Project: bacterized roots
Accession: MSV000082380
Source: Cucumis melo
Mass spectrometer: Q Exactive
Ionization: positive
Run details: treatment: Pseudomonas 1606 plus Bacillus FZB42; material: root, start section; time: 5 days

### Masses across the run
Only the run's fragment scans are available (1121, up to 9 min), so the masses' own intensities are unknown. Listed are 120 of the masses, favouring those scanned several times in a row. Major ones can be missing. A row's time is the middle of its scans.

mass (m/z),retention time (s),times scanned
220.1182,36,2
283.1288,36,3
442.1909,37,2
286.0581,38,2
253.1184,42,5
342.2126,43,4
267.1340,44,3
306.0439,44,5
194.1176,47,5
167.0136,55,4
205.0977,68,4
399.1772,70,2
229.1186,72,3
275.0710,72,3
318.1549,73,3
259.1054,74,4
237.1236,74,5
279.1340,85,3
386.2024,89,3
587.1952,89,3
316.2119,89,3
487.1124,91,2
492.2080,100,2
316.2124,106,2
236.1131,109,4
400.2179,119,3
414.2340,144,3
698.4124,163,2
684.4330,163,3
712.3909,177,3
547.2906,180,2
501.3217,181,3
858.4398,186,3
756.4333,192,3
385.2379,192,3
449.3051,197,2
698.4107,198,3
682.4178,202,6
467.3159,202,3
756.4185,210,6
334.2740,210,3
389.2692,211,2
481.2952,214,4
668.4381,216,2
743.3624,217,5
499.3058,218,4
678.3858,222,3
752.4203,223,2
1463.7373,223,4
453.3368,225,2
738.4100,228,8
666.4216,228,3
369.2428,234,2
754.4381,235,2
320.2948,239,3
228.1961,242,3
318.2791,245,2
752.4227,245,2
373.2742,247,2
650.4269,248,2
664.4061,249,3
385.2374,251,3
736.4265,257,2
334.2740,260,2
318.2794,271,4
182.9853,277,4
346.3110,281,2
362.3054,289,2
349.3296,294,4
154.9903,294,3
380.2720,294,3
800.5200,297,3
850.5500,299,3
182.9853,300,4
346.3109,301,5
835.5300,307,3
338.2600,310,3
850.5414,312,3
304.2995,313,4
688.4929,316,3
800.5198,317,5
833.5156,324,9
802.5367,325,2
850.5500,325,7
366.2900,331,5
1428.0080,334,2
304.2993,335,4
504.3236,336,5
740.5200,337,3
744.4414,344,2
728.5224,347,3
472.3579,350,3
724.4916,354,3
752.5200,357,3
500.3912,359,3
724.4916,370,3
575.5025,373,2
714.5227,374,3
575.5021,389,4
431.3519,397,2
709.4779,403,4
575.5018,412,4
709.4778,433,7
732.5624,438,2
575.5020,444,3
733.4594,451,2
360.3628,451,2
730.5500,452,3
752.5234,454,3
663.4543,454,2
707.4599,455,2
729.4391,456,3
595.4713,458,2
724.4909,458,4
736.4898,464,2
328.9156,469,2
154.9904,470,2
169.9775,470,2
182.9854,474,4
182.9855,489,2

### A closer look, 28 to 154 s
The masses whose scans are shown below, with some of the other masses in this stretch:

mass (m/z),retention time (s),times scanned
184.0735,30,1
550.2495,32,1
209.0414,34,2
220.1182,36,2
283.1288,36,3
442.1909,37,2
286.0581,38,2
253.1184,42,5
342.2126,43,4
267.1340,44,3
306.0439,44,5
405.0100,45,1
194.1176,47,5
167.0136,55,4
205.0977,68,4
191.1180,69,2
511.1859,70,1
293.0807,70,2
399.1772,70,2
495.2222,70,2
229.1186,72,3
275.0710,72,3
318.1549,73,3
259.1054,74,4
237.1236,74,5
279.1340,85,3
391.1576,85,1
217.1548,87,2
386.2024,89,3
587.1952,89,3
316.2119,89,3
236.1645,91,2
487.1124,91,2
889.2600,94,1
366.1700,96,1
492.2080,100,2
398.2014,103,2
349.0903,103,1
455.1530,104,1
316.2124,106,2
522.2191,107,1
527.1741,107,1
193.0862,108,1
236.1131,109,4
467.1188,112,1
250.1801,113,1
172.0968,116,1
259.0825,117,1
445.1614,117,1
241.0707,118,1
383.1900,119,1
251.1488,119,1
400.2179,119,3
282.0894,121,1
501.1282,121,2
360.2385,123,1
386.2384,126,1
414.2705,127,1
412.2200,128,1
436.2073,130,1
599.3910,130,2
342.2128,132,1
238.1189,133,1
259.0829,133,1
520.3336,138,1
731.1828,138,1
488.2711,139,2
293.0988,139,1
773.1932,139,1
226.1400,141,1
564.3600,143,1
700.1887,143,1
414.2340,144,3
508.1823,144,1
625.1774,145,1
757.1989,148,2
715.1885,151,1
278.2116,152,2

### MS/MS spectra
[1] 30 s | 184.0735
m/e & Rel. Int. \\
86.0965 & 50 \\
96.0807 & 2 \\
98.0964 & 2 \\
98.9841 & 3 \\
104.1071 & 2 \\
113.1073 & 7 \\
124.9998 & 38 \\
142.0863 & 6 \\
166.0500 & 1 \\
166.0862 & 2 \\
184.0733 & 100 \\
The ion is C5H15NO4P+.
Peak assignments: 184.0733 C5H15NO4P+ precursor; 124.9998 C2H6O4P+ loss of C3H9N; 98.9841 H4O4P+ loss of C5H11N; 86.0965 C5H12N+ loss of H3PO4

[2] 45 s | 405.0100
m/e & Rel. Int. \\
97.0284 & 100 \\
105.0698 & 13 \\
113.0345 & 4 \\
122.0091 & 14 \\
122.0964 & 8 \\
[M+H]+ of C9H14N2O12P2: Uridine 5'-diphosphate, O=c1ccn(C2OC(COP(=O)(O)OP(=O)(O)O)C(O)C2O)c(=O)[nH]1, or an isomer much like it. Class: Pyrimidine nucleotides.
Peak assignments: 122.0964 C8H12N+; 122.0091 C2H4NO5+; 113.0345 C4H5N2O2+; 105.0698 C8H9+; 97.0284 C5H5O2+

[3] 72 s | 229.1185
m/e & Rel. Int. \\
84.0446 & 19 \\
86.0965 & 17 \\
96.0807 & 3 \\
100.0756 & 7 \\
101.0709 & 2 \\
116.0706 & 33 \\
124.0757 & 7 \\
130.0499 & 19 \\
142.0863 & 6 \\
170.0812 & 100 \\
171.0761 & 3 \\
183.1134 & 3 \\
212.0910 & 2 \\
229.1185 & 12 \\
The ion is C10H17N2O4+. Class: Carboxylic acids and derivatives.
Peak assignments: 229.1185 C10H17N2O4+ precursor; 170.0812 C8H12NO3+ loss of C2H5NO; 142.0863 C7H12NO2+ loss of C3H5NO2; 130.0499 C5H8NO3+ loss of C5H9NO; 124.0757 C7H10NO+; 116.0706 C5H10NO2+; 100.0756 C5H10NO+; 86.0965 C5H12N+; 84.0446 C4H6NO+

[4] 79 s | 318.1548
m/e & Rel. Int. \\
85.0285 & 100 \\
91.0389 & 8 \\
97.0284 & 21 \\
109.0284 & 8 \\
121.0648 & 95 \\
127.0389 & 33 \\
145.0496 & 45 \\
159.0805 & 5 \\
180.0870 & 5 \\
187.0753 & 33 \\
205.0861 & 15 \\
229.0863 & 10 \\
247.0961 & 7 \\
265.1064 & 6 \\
[M+NH4]+ of Salidroside (C14H20O7); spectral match. OCC1OC(OCCc2ccc(O)cc2)C(O)C(O)C1O The spectrum does not separate it from 2-[4-(2-hydroxyethyl)phenoxy]-6-(hydroxymethyl)oxane-3,4,5-triol (OCCc1ccc(OC2OC(CO)C(O)C(O)C2O)cc1). (Organic oxygen compounds > Organooxygen compounds).
Peak assignments: 229.0863 C14H13O3+; 205.0861 C12H13O3+; 187.0753 C12H11O2+; 159.0805 C11H11O+; 145.0496 C6H9O4+; 127.0389 C6H7O3+; 121.0648 C8H9O+; 109.0284 C6H5O2+; 97.0284 C5H5O2+; 91.0389 C3H7O3+; 85.0285 C4H5O2+

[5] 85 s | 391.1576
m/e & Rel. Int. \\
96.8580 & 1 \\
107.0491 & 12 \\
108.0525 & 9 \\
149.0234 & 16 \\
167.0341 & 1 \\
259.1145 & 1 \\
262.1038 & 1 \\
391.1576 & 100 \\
C15H28NaO10+; most likely C15H28O10 as [M+Na]+. No structure assigned. Another ion of the same compound would help confirm this.
Peak assignments: 391.1576 C15H28NaO10+ precursor; 259.1145 C10H20NaO6+; 167.0341 C8H7O4+; 149.0234 C8H5O3+; 107.0491 C7H7O+

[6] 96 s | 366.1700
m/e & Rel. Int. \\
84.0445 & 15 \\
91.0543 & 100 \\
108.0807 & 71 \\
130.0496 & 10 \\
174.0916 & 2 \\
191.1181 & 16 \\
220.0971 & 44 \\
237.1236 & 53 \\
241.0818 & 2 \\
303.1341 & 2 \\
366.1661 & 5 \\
Tentative formulas, best first: C14H28N3O6S+, score 0.32. By mass alone: 130.0496 C5H8NO3+, 108.0807 C7H10N+, 91.0543 C7H7+, 84.0445 C4H6NO+. Often a marker: 91.0543 (benzyl or tropylium), 84.0445 (glutamate or glutamine fragment); isomers are possible.

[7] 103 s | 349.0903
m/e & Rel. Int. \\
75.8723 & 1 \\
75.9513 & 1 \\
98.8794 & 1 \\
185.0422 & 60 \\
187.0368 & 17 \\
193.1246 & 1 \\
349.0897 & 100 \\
The ion is C15H18NaO8+.
Possible structures for C15H18O8 [M+Na]+ (probability): O=C(O)C=Cc1ccc(OC2OC(CO)C(O)C(O)C2O)cc1 (0.14); Coumaroyl Hexoside, O=C(C=Cc1ccc(O)cc1)OC1OC(CO)C(O)C(O)C1O (0.11); O=C(O)C=Cc1ccccc1OC1OC(CO)C(O)C(O)C1O (0.07); O=C(C=C(O)c1ccccc1)OC1OC(CO)C(O)C(O)C1O (0.05); other (0.63)
Peak assignments: 349.0897 C15H18NaO8+ precursor; 187.0368 C9H8NaO3+; 185.0422 C6H10NaO5+

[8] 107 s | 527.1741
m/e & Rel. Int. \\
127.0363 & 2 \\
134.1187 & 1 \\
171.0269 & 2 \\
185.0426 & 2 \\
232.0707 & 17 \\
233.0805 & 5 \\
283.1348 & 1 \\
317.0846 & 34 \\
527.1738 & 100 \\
Tentatively COc1cc(C=CCO)cc(OC)c1OC1OC(CO)C(O)C(O)C1OC1OCC(O)(CO)C1O or a related isomer (C22H32O13, [M+Na]+). Class: Organooxygen compounds.
Possible structures for C22H32O13 [M+Na]+ (probability): COc1cc(C=CCO)cc(OC)c1OC1OC(CO)C(O)C(O)C1OC1OCC(O)(CO)C1O (0.19); Tinosinen, COc1cc(C=CCO)cc(OC)c1OC1OC(CO)C(O)C(OC2OCC(O)(CO)C2O)C1O (0.16); COc1cc(C=CCO)cc(OC)c1OC1OC(CO)C(O)C(OC2OCC(O)(OC)C2O)C1O (0.04); other (0.61)
Peak assignments: 527.1738 C22H32NaO13+ precursor; 317.0846 C11H18NaO9+; 233.0805 C13H13O4+; 232.0707 C11H13NaO4+•; 185.0426 C6H10NaO5+; 171.0269 C5H8NaO5+; 127.0363 C4H8NaO3+

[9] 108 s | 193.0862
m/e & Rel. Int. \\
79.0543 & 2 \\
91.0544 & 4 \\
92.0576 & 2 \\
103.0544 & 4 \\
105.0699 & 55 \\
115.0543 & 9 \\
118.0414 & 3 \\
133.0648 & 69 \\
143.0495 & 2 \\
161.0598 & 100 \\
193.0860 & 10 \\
The ion is C11H13O3+. Class: Phenols.
Peak assignments: 193.0860 C11H13O3+ precursor; 161.0598 C10H9O2+ loss of CH4O; 133.0648 C9H9O+ loss of C2H4O2; 115.0543 C9H7+ loss of C2H6O3; 105.0699 C8H9+ loss of C3H4O3; 103.0544 C8H7+ loss of C3H6O3; 91.0544 C7H7+

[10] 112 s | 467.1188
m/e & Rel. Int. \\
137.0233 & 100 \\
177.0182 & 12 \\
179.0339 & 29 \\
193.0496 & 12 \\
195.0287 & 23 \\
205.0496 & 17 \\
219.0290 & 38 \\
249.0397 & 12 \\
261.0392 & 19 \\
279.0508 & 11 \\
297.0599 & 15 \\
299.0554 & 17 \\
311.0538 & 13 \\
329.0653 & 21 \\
C21H23O12+; most likely C21H22O12 as [M+H]+. No structure assigned.
Peak assignments: 329.0653 C17H13O7+; 299.0554 C16H11O6+; 297.0599 C13H13O8+; 279.0508 C13H11O7+; 261.0392 C13H9O6+; 249.0397 C12H9O6+; 219.0290 C11H7O5+; 205.0496 C11H9O4+; 195.0287 C9H7O5+; 193.0496 C10H9O4+; 179.0339 C9H7O4+; 177.0182 C9H5O4+; 137.0233 C7H5O3+

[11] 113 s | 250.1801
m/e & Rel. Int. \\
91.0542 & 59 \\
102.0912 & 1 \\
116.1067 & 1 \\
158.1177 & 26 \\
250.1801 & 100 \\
The ion is C15H24NO2+.
Peak assignments: 250.1801 C15H24NO2+ precursor; 158.1177 C8H16NO2+ loss of C7H8; 91.0542 C7H7+

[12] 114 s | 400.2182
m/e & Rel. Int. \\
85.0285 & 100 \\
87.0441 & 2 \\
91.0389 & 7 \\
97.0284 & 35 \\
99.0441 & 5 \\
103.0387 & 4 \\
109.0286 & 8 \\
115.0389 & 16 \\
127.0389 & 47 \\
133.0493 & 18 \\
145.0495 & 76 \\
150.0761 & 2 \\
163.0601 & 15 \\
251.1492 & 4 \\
C16H34NO10+; most likely C16H30O10 as [M+NH4]+. No structure assigned.
Possible structures for C16H30O10 [M+NH4]+ (probability): CC(C)CCOC1OC(COC2OCC(O)C(O)C2O)C(O)C(O)C1O (0.13); CCCCCOC1OC(COC2OCC(O)C(O)C2O)C(O)C(O)C1O (in silico) (0.07); other (0.80)
Peak assignments: 251.1492 C11H23O6+; 163.0601 C6H11O5+; 145.0495 C6H9O4+; 133.0493 C5H9O4+; 127.0389 C6H7O3+; 115.0389 C5H7O3+; 109.0286 C6H5O2+; 103.0387 C4H7O3+; 99.0441 C5H7O2+; 97.0284 C5H5O2+; 91.0389 C3H7O3+; 85.0285 C4H5O2+

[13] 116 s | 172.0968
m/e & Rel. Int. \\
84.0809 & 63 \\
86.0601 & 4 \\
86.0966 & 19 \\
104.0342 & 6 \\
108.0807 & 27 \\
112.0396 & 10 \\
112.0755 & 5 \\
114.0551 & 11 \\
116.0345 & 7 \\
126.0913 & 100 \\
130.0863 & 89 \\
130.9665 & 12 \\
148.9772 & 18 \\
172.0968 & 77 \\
The ion is C8H14NO3+. Class: Carboxylic acids and derivatives. May be an in-source fragment.
Peak assignments: 172.0968 C8H14NO3+ precursor; 130.0863 C6H12NO2+ loss of C2H2O; 126.0913 C7H12NO+ loss of CH2O2; 116.0345 C4H6NO3+ loss of C4H8; 114.0551 C5H8NO2+ loss of C3H6O; 112.0755 C6H10NO+ loss of C2H4O2; 112.0396 C5H6NO2+ loss of C3H8O; 108.0807 C7H10N+ loss of CH2O2 + H2O; 104.0342 C3H6NO3+ loss of C5H8; 86.0966 C5H12N+ loss of C3H2O3; 86.0601 C4H8NO+ loss of C4H6O2; 84.0809 C5H10N+ loss of C3H4O3

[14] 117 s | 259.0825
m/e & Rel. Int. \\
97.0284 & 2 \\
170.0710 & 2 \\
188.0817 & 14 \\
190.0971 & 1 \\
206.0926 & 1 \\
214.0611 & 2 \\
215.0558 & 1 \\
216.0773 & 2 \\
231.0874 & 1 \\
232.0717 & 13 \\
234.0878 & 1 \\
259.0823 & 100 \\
The ion is C12H11N4O3+. Class: Pteridines and derivatives.
Peak assignments: 259.0823 C12H11N4O3+ precursor; 232.0717 C11H10N3O3+ loss of HCN; 231.0874 C11H11N4O2+ loss of CO; 216.0773 C11H10N3O2+ loss of HNCO; 215.0558 C10H7N4O2+ loss of C2H4O; 214.0611 C11H8N3O2+ loss of CH3NO; 188.0817 C10H10N3O+ loss of C2HNO2; 170.0710 C10H8N3+ loss of C2H3NO3; 97.0284 C5H5O2+

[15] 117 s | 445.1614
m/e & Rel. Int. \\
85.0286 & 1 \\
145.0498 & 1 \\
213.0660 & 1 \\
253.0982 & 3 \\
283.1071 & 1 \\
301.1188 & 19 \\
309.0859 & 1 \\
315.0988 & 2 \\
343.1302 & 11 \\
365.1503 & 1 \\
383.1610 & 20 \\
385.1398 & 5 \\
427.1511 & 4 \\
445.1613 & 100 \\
Reads as metal adduct ion.

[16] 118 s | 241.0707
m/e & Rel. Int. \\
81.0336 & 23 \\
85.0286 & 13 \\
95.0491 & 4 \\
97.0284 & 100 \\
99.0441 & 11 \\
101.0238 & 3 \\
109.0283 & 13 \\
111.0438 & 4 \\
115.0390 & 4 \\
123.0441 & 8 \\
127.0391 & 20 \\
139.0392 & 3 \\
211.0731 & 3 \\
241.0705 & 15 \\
The ion is C11H13O6+.
Peak assignments: 241.0705 C11H13O6+ precursor; 127.0391 C6H7O3+; 123.0441 C7H7O2+; 115.0390 C5H7O3+; 109.0283 C6H5O2+; 99.0441 C5H7O2+; 97.0284 C5H5O2+; 85.0286 C4H5O2+; 81.0336 C5H5O+

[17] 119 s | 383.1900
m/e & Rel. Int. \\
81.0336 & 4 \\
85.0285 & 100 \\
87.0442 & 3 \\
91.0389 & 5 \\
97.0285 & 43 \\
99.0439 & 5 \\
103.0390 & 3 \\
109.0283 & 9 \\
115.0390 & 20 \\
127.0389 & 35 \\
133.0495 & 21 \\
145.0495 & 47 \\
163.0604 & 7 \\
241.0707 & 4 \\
Comes out with scan 12, and together they fit one molecule, C16H30O10, as [M+NH4]+ there and [M+H]+ here. So this ion is probably C16H31O10+.
Peak assignments: 163.0604 C6H11O5+; 145.0495 C6H9O4+; 133.0495 C5H9O4+; 127.0389 C6H7O3+; 115.0390 C5H7O3+; 109.0283 C6H5O2+; 99.0439 C5H7O2+; 97.0285 C5H5O2+; 91.0389 C3H7O3+; 85.0285 C4H5O2+

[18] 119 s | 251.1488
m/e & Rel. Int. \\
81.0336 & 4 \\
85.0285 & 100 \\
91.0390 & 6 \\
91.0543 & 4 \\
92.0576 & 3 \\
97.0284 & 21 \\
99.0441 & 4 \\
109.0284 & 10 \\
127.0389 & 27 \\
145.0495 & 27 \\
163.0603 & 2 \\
C11H23O6+; most likely C11H22O6 as [M+H]+. No structure assigned.
Peak assignments: 127.0389 C6H7O3+; 109.0284 C6H5O2+; 97.0284 C5H5O2+; 91.0543 C7H7+; 91.0390 C3H7O3+; 85.0285 C4H5O2+; 81.0336 C5H5O+

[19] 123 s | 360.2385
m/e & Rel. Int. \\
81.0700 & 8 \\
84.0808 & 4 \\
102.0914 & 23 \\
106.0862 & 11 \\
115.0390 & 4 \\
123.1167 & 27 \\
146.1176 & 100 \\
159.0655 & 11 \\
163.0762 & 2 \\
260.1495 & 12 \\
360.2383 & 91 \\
The ion is C18H34NO6+.
Peak assignments: 360.2383 C18H34NO6+ precursor; 260.1495 C12H22NO5+; 159.0655 C7H11O4+; 146.1176 C7H16NO2+; 123.1167 C9H15+; 106.0862 C4H12NO2+; 102.0914 C5H12NO+; 84.0808 C5H10N+; 81.0700 C6H9+

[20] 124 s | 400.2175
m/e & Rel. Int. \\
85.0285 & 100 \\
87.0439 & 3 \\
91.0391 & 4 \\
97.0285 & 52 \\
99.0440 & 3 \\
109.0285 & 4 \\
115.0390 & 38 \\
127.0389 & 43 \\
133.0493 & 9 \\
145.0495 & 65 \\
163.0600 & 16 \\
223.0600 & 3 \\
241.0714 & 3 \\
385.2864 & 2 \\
C16H34NO10+; most likely C16H30O10 as [M+NH4]+. No structure assigned.
Possible structures for C16H30O10 [M+NH4]+ (probability): CC(C)CCOC1OC(COC2OCC(O)C(O)C2O)C(O)C(O)C1O (0.10); CCCCCOC1OC(COC2OCC(O)C(O)C2O)C(O)C(O)C1O (in silico) (0.08); other (0.82)
Peak assignments: 163.0600 C6H11O5+; 145.0495 C6H9O4+; 133.0493 C5H9O4+; 127.0389 C6H7O3+; 115.0390 C5H7O3+; 109.0285 C6H5O2+; 97.0285 C5H5O2+; 91.0391 C3H7O3+; 85.0285 C4H5O2+

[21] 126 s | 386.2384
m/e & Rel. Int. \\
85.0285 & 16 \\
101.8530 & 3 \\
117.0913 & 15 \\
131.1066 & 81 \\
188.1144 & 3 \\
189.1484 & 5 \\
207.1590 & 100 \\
C16H36NO9+; most likely C16H32O9 as [M+NH4]+. No structure assigned.
Peak assignments: 207.1590 C10H23O4+; 189.1484 C10H21O3+; 131.1066 C7H15O2+; 117.0913 C6H13O2+; 85.0285 C4H5O2+

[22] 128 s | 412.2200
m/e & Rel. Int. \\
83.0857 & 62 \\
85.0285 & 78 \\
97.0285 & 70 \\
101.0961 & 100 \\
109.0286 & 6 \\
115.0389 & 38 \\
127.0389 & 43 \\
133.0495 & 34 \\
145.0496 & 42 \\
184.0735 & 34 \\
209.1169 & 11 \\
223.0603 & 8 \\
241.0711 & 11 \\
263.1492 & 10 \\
Level 4: C17H30O10 | [M+NH4]+.
Peak assignments: 263.1492 C12H23O6+; 223.0603 C11H11O5+; 209.1169 C12H17O3+; 145.0496 C6H9O4+; 133.0495 C5H9O4+; 127.0389 C6H7O3+; 115.0389 C5H7O3+; 109.0286 C6H5O2+; 101.0961 C6H13O+; 97.0285 C5H5O2+; 85.0285 C4H5O2+; 83.0857 C6H11+

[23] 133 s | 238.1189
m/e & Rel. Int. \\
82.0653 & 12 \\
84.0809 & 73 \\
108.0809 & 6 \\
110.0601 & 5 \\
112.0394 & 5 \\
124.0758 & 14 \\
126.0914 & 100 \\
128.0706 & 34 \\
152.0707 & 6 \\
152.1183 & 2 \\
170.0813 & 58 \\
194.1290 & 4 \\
C11H16N3O3+; most likely C11H15N3O3 as [M+H]+. No structure assigned.
Peak assignments: 170.0813 C8H12NO3+ loss of C3H4N2; 152.0707 C8H10NO2+ loss of C3H6N2O; 128.0706 C6H10NO2+; 126.0914 C7H12NO+; 124.0758 C7H10NO+; 112.0394 C5H6NO2+; 110.0601 C6H8NO+; 108.0809 C7H10N+; 84.0809 C5H10N+; 82.0653 C5H8N+

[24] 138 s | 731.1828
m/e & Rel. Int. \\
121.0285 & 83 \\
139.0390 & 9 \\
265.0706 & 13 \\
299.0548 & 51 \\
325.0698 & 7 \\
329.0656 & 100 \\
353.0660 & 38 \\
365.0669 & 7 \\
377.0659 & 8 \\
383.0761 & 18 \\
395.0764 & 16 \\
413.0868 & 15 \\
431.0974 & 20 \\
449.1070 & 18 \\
C34H35O18+; most likely C34H34O18 as [M+H]+. No structure assigned. Class: Flavonoids.
Peak assignments: 449.1070 C21H21O11+; 431.0974 C21H19O10+; 413.0868 C21H17O9+; 395.0764 C21H15O8+; 383.0761 C20H15O8+; 377.0659 C21H13O7+; 365.0669 C20H13O7+; 353.0660 C19H13O7+; 329.0656 C17H13O7+; 325.0698 C18H13O6+; 299.0548 C16H11O6+; 265.0706 C13H13O6+; 139.0390 C7H7O3+; 121.0285 C7H5O2+

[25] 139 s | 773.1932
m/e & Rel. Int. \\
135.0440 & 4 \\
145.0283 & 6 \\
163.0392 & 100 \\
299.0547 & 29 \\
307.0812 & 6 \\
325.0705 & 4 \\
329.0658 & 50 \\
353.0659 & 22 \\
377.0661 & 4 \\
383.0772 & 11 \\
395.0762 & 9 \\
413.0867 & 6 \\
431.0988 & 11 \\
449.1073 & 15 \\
C36H37O19+; most likely C36H36O19 as [M+H]+. No structure assigned. Class: Flavonoids.
Possible structures for C36H36O19 [M+H]+ (probability): O=C(C=Cc1ccc(O)c(O)c1)OCC1OC(OC2C(c3c(O)cc4oc(-c5ccc(O)c(O)c5)cc(=O)c4c3O)OC(CO)C(O)C2O)C(O)C(O)C1O (in silico) (0.14); O=C(C=Cc1ccc(O)c(O)c1)OCC1OC(Oc2cc3oc(-c4ccc(O)c(O)c4)cc(=O)c3c(O)c2C2OC(CO)C(O)C(O)C2O)C(O)C(O)C1O (in silico) (0.06); other (0.80)
Peak assignments: 449.1073 C21H21O11+; 431.0988 C21H19O10+; 413.0867 C21H17O9+; 395.0762 C21H15O8+; 383.0772 C20H15O8+; 353.0659 C19H13O7+; 329.0658 C17H13O7+; 325.0705 C18H13O6+; 307.0812 C15H15O7+; 299.0547 C16H11O6+; 163.0392 C9H7O3+; 145.0283 C9H5O2+

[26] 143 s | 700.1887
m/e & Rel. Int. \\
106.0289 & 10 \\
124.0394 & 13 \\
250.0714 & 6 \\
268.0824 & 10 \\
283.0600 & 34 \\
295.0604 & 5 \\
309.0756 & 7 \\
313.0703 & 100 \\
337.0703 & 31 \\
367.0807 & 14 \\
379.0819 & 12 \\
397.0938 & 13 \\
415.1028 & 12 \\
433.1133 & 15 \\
C33H34NO16+; most likely C33H33NO16 as [M+H]+. No structure assigned.
Peak assignments: 433.1133 C21H21O10+; 415.1028 C21H19O9+; 397.0938 C24H15NO5+•; 379.0819 C21H15O7+; 367.0807 C20H15O7+; 337.0703 C19H13O6+; 313.0703 C17H13O6+; 309.0756 C18H13O5+; 295.0604 C17H11O5+; 283.0600 C16H11O5+; 268.0824 C12H14NO6+; 250.0714 C12H12NO5+; 124.0394 C6H6NO2+; 106.0289 C6H4NO+

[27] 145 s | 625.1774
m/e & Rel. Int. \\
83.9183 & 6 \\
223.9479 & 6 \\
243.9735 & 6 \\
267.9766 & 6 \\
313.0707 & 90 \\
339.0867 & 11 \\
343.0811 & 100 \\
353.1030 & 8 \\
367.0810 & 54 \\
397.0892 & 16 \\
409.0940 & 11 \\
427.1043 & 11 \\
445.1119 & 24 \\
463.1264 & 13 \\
The ion is C28H33O16+. Class: Flavonoids.
Peak assignments: 445.1119 C22H21O10+; 367.0810 C20H15O7+; 353.1030 C20H17O6+; 343.0811 C18H15O7+; 339.0867 C19H15O6+; 313.0707 C17H13O6+

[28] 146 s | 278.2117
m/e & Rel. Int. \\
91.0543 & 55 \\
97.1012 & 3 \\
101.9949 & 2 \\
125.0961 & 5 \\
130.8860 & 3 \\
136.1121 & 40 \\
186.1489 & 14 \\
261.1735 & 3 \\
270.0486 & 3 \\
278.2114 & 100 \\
The ion is C17H28NO2+.
Peak assignments: 278.2114 C17H28NO2+ precursor; 186.1489 C10H20NO2+ loss of C7H8; 136.1121 C9H14N+; 125.0961 C8H13O+; 97.1012 C7H13+; 91.0543 C7H7+

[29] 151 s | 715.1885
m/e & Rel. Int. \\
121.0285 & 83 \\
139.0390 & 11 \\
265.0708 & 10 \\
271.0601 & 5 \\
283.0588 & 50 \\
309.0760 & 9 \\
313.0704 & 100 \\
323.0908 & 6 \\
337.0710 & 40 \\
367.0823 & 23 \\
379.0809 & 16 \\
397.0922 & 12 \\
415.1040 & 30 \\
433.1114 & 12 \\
C34H35O17+; most likely C34H34O17 as [M+H]+. No structure assigned. Class: Flavonoids.
Possible structures for C34H34O17 [M+H]+ (probability): O=C(OCC1OC(OC2C(c3c(O)cc4oc(-c5ccc(O)cc5)cc(=O)c4c3O)OC(CO)C(O)C2O)C(O)C(O)C1O)c1ccc(O)cc1 (in silico) (0.15); O=C(OCC1OC(Oc2cc3oc(-c4ccc(O)cc4)cc(=O)c3c(O)c2C2OC(CO)C(O)C(O)C2O)C(O)C(O)C1O)c1ccc(O)cc1 (in silico) (0.06); other (0.79)
Peak assignments: 433.1114 C21H21O10+; 415.1040 C21H19O9+; 397.0922 C21H17O8+; 379.0809 C21H15O7+; 367.0823 C20H15O7+; 337.0710 C19H13O6+; 323.0908 C19H15O5+; 313.0704 C17H13O6+; 309.0760 C18H13O5+; 271.0601 C15H11O5+; 265.0708 C13H13O6+; 139.0390 C7H7O3+; 121.0285 C7H5O2+

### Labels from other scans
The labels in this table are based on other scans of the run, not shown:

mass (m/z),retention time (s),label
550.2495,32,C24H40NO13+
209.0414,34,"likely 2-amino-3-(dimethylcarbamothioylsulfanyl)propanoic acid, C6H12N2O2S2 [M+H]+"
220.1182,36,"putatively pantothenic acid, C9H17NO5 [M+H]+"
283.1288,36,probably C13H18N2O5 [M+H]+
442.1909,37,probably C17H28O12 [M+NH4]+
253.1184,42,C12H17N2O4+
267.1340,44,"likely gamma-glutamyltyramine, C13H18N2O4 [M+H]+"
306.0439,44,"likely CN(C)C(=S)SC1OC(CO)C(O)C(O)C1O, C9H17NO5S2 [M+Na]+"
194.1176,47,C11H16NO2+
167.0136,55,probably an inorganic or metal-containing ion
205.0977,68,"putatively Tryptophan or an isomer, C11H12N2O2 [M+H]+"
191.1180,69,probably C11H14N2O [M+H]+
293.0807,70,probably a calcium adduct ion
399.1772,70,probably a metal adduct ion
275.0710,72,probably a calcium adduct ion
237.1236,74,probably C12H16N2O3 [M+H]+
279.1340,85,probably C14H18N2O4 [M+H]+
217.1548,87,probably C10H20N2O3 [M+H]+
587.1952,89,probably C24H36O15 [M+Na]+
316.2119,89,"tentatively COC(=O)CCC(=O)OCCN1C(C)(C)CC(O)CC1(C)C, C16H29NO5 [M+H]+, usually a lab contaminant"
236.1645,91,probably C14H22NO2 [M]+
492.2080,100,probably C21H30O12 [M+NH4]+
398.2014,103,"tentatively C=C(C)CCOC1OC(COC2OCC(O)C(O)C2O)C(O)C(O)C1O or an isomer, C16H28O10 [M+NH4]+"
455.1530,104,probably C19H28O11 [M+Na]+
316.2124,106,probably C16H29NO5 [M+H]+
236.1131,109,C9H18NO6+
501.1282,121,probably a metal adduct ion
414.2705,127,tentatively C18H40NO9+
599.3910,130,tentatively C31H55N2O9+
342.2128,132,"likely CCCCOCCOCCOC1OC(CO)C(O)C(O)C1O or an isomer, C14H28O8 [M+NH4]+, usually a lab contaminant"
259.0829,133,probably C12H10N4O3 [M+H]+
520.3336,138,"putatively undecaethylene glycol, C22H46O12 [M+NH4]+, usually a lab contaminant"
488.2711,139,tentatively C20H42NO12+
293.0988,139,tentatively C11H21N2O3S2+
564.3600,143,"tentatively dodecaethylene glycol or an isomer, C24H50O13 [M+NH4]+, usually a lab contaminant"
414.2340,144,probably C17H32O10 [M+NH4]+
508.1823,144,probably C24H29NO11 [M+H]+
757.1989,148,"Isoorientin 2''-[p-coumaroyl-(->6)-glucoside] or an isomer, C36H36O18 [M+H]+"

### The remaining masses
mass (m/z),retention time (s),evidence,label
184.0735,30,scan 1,C5H15NO4P+
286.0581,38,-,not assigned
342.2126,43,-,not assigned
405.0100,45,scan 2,"Uridine 5'-diphosphate or an isomer, C9H14N2O12P2 [M+H]+"
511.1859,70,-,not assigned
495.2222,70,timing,probably [2M+Na]+ of the molecule that gives 237.1236 (C12H16N2O3)
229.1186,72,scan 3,C10H17N2O4+
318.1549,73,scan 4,"putatively Salidroside or an isomer, C14H20O7 [M+NH4]+"
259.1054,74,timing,probably [M+Na]+ of the molecule that gives 237.1236 (C12H16N2O3)
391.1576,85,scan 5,probably C15H28O10 [M+Na]+
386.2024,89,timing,probably [M+NH4]+ of the molecule that gives 391.1576 (C15H28O10)
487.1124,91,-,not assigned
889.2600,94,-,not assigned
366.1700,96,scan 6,not assigned
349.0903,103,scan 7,C15H18NaO8+
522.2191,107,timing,probably [M+NH4]+ of the molecule that gives 527.1741 (C22H32O13)
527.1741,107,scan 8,"tentatively COc1cc(C=CCO)cc(OC)c1OC1OC(CO)C(O)C(O)C1OC1OCC(O)(CO)C1O or an isomer, C22H32O13 [M+Na]+"
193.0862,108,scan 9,C11H13O3+
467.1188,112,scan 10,probably C21H22O12 [M+H]+
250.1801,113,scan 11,C15H24NO2+
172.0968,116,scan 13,C8H14NO3+
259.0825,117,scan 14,C12H11N4O3+
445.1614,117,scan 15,probably a metal adduct ion
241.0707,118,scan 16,C11H13O6+
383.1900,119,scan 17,probably C16H30O10 [M+H]+
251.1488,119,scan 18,probably C11H22O6 [M+H]+
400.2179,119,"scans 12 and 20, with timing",probably [M+NH4]+ of the molecule that gives 383.1900 (C16H30O10)
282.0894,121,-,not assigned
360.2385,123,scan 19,C18H34NO6+
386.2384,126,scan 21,probably C16H32O9 [M+NH4]+
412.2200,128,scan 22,probably C17H30O10 [M+NH4]+
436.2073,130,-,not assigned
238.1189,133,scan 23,probably C11H15N3O3 [M+H]+
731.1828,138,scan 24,probably C34H34O18 [M+H]+
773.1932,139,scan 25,probably C36H36O19 [M+H]+
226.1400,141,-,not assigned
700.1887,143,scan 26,probably C33H33NO16 [M+H]+
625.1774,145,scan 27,C28H33O16+
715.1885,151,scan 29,probably C34H34O17 [M+H]+
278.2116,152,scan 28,C17H28NO2+

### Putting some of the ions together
- At 74 s, 3 masses probably come from one molecule, C12H16N2O3: 237.1236 [M+H]+, 259.1054 [M+Na]+ and 495.2222 [2M+Na]+.
- At 85 s, 2 masses probably come from one molecule, C15H28O10: 391.1576 [M+Na]+ and 386.2024 [M+NH4]+.
- At 107 s, 2 masses probably come from one molecule, tentatively COc1cc(C=CCO)cc(OC)c1OC1OC(CO)C(O)C(O)C1OC1OCC(O)(CO)C1O or an isomer (C22H32O13): 527.1741 [M+Na]+ and 522.2191 [M+NH4]+.
- At 119 s, 2 masses probably come from one molecule, C16H30O10: 383.1900 [M+H]+ and 400.2179 [M+NH4]+.